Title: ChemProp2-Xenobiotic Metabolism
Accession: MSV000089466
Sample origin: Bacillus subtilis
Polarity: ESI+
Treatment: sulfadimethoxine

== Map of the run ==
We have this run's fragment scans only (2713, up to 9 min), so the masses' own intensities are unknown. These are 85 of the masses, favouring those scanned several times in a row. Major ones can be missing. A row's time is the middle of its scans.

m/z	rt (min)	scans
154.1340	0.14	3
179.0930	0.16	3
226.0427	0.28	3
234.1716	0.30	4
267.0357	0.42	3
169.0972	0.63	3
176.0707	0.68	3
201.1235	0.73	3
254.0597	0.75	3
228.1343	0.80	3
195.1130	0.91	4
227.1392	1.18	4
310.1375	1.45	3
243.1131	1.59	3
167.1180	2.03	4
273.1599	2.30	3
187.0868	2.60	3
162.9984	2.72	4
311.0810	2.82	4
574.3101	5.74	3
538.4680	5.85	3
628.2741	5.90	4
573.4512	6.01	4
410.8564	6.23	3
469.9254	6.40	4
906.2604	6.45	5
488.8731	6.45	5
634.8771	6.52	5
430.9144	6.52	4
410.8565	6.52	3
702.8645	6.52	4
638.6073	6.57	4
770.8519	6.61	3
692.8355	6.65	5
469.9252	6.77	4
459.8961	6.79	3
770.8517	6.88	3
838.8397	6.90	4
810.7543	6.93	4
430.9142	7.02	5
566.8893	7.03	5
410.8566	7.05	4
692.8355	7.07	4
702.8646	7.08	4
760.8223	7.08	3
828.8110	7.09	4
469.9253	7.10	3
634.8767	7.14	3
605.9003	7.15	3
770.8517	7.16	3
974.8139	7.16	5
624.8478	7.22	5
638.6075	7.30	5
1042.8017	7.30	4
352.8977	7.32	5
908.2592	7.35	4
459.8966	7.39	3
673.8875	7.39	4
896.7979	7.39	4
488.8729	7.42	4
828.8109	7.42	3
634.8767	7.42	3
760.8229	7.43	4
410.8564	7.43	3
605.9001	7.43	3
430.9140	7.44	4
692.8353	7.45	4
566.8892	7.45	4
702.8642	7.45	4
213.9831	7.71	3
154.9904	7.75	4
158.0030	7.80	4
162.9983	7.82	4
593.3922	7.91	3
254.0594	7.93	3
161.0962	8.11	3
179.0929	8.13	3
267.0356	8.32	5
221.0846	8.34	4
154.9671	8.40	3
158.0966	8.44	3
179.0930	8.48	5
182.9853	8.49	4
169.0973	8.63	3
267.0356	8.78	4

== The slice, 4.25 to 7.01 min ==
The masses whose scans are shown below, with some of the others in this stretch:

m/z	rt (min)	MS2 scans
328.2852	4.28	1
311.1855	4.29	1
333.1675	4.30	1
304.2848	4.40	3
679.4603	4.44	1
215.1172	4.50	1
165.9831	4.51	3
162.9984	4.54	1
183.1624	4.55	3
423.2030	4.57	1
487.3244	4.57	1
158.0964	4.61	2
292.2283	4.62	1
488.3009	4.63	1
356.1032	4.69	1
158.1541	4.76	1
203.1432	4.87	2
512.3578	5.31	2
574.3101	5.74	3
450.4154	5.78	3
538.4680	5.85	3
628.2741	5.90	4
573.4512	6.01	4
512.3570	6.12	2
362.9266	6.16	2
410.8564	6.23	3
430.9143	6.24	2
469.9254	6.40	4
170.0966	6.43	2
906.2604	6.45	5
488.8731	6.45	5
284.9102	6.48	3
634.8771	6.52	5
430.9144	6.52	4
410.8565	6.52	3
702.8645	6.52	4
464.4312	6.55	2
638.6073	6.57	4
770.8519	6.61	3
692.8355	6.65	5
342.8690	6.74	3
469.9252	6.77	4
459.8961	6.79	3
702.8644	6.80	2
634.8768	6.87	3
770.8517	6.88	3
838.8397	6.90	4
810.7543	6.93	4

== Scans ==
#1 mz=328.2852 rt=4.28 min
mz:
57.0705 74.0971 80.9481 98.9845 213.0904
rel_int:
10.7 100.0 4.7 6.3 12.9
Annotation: Ion C19H38NO3+, likely [M+H]+ of C19H37NO3; structure open.
Annotated peaks:
57.0705: C4H9+
74.0971: C4H12N+

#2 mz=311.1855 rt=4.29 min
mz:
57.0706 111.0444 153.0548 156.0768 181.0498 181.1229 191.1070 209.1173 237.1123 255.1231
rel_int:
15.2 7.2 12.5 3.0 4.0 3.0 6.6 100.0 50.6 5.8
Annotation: Ion C17H27O5+, likely [M+H]+ of C17H26O5; structure open.
Annotated peaks:
57.0706: C4H9+
111.0444: C6H7O2+
153.0548: C8H9O3+
191.1070: C12H15O2+
209.1173: C12H17O3+
237.1123: C13H17O4+
255.1231: C13H19O5+

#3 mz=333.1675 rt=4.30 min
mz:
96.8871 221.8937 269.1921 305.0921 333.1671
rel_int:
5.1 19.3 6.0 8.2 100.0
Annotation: Appears at about the same time as scan 2, and the two masses fit one molecule, C17H26O5, as [M+H]+ there and [M+Na]+ here. The ion is then C17H26NaO5+.

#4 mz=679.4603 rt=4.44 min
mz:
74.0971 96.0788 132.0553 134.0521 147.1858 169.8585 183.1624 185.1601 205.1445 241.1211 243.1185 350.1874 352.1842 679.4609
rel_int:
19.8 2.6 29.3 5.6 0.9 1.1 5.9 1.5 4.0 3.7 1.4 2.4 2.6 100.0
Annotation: Likely PPG (11), CC(O)COC(C)COC(C)COC(C)COC(C)COC(C)COC(C)COC(C)COC(C)COC(C)COC(C)CO (C33H68O12, [M+Na]+). Class: Organooxygen compounds. This ion alone may not settle the call.
Annotated peaks:
205.1445: C10H21O4+
679.4609: C33H68NaO12+ (precursor)

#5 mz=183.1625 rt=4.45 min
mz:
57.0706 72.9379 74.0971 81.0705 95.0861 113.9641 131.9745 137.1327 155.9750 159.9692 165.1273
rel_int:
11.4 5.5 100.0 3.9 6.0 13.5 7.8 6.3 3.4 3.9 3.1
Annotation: Small ions: 137.1327 C10H17+.

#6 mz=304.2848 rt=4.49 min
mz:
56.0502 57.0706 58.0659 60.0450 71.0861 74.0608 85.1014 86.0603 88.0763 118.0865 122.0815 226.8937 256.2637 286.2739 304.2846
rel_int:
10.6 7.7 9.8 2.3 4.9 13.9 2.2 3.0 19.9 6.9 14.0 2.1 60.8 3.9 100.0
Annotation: Tentatively N,N-bis(2-hydroxyethyl)tridecan-1-amine oxide, CCCCCCCCCCCCC[N+]([O-])(CCO)CCO or a related isomer (C17H37NO3, [M+H]+). Class: Organonitrogen compounds.
Annotated peaks:
56.0502: C3H6N+
57.0706: C4H9+
58.0659: C3H8N+
71.0861: C5H11+
74.0608: C3H8NO+
86.0603: C4H8NO+
88.0763: C4H10NO+
118.0865: C5H12NO2+
122.0815: C4H12NO3+
256.2637: C16H34NO+
286.2739: C17H36NO2+
304.2846: C17H38NO3+ (precursor)

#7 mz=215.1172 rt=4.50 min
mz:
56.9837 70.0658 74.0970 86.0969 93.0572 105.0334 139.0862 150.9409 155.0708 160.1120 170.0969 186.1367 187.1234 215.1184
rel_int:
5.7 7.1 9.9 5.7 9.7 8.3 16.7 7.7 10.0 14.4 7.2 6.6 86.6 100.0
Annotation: Ion C13H15N2O+, likely [M+H]+ of C13H14N2O; structure open.
Annotated peaks:
70.0658: C4H8N+
93.0572: C6H7N+•
105.0334: C7H5O+
139.0862: C7H11N2O+
160.1120: C11H14N+
170.0969: C12H12N+
187.1234: C12H15N2+
215.1184: C13H15N2O+ (precursor)

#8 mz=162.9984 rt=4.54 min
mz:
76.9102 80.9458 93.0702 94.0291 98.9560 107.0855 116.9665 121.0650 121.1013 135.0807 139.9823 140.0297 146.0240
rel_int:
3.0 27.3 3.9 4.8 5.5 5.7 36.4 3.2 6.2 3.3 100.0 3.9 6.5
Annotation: Likely inorganic or metal-containing ion.

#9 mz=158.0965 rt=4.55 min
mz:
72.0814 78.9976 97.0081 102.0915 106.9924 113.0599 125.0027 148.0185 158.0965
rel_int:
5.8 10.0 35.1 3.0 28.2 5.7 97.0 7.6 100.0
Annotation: Unassigned.

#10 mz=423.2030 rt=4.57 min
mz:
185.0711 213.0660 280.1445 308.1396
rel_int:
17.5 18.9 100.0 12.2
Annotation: Tentatively CC(C)CC(NC(=O)c1cc2c(cn1)[nH]c1ccccc12)C(=O)N1CCCC1C(=O)O or a related isomer (C23H26N4O4, [M+H]+). Class: Carboxylic acids and derivatives.
Annotated peaks:
185.0711: C11H9N2O+
213.0660: C12H9N2O2+
280.1445: C17H18N3O+
308.1396: C18H18N3O2+

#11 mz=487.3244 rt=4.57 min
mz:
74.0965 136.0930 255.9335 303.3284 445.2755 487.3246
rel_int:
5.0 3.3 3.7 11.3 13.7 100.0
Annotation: Tentative composition C24H48NaO8+. This ion alone may not settle the call.

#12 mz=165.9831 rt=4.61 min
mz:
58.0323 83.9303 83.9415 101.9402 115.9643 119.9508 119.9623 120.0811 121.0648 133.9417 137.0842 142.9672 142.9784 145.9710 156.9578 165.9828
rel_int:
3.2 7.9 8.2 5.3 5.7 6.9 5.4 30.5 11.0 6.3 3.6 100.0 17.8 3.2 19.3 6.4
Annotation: Likely inorganic or metal-containing ion.

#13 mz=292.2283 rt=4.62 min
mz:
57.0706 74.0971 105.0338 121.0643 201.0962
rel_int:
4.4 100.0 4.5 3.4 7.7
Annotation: Tentative composition C18H30NO2+.
Annotated peaks:
57.0706: C4H9+
74.0971: C4H12N+
105.0338: C7H5O+

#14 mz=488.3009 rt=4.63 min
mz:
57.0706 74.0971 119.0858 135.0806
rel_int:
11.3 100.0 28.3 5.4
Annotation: Tentative composition C28H42NO6+. This scan alone may not settle the call.
Annotated peaks:
57.0706: C4H9+
74.0971: C4H12N+
119.0858: C9H11+
135.0806: C9H11O+

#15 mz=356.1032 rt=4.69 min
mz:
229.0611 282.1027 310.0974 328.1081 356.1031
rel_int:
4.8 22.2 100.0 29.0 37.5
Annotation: Likely Pityriacitrin B, O=C(O)c1cc2c([nH]c3ccccc32)c(C(=O)c2c[nH]c3ccccc23)n1 (C21H13N3O3, [M+H]+). Class: Harmala alkaloids.
Annotated peaks:
229.0611: C12H9N2O3+
282.1027: C19H12N3+
310.0974: C20H12N3O+
328.1081: C20H14N3O2+
356.1031: C21H14N3O3+ (precursor)
Ranked candidates for C21H13N3O3 [M+H]+:
0.74 Pityriacitrin B, O=C(O)c1cc2c([nH]c3ccccc32)c(C(=O)c2c[nH]c3ccccc23)n1
0.26 not listed

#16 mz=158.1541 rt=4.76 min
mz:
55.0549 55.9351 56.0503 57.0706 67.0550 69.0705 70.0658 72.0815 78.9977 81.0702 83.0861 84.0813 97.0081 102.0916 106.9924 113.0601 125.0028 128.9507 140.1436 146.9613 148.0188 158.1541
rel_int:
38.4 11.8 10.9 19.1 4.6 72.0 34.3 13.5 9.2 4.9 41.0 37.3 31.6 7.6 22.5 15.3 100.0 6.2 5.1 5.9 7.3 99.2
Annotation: Ion C9H20NO+, likely [M+H]+ of C9H19NO; structure open.
Annotated peaks:
55.0549: C4H7+
56.0503: C3H6N+
57.0706: C4H9+
67.0550: C5H7+
69.0705: C5H9+
70.0658: C4H8N+
72.0815: C4H10N+
81.0702: C6H9+
83.0861: C6H11+
84.0813: C5H10N+
102.0916: C5H12NO+
140.1436: C9H18N+
158.1541: C9H20NO+ (precursor)

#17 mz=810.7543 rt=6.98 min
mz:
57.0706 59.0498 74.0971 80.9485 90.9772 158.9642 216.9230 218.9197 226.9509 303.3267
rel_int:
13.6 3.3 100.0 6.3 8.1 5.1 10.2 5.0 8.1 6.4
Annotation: Tentative composition C50H100NO6+.
Annotated peaks:
57.0706: C4H9+

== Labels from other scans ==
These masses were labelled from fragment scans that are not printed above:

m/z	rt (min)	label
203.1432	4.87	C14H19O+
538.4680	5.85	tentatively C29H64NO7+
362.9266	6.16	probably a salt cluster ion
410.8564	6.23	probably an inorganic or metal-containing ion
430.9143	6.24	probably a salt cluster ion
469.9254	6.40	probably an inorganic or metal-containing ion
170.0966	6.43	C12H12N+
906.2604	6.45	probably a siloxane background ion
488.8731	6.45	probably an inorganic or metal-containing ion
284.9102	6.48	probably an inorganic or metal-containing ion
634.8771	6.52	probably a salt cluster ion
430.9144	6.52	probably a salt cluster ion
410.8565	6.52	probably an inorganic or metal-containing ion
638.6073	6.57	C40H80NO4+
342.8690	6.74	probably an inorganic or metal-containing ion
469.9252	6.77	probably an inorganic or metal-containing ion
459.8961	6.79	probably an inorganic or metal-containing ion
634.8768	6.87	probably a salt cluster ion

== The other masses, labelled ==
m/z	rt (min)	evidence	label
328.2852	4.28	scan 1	probably C19H37NO3 [M+H]+
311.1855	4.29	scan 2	probably C17H26O5 [M+H]+
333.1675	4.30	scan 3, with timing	probably [M+Na]+ of the molecule that gives 311.1855 (C17H26O5)
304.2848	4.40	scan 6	tentatively N,N-bis(2-hydroxyethyl)tridecan-1-amine oxide or an isomer, C17H37NO3 [M+H]+, usually a lab contaminant
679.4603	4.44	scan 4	likely PPG (11), C33H68O12 [M+Na]+, usually a lab contaminant
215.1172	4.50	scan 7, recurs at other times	probably C13H14N2O [M+H]+ (perhaps background, or a peak's tail)
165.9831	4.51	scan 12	probably an inorganic or metal-containing ion
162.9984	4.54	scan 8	probably an inorganic or metal-containing ion
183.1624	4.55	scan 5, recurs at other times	unlabelled (perhaps background, or a peak's tail)
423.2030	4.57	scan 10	tentatively CC(C)CC(NC(=O)c1cc2c(cn1)[nH]c1ccccc12)C(=O)N1CCCC1C(=O)O or an isomer, C23H26N4O4 [M+H]+
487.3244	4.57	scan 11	tentatively C24H48NaO8+
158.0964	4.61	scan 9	unlabelled
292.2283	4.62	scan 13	tentatively C18H30NO2+
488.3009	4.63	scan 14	tentatively C28H42NO6+
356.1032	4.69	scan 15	likely Pityriacitrin B, C21H13N3O3 [M+H]+
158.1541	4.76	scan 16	probably C9H19NO [M+H]+
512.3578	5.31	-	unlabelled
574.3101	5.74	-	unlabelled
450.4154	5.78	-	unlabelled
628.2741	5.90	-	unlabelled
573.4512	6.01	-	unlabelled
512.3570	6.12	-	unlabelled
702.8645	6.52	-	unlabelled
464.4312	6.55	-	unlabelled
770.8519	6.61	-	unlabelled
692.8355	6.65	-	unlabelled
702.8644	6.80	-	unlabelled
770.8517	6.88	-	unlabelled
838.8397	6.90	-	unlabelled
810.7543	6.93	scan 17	tentatively C50H100NO6+

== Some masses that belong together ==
- At 4.29 min, 2 masses probably come from one molecule, C17H26O5: 311.1855 [M+H]+ and 333.1675 [M+Na]+.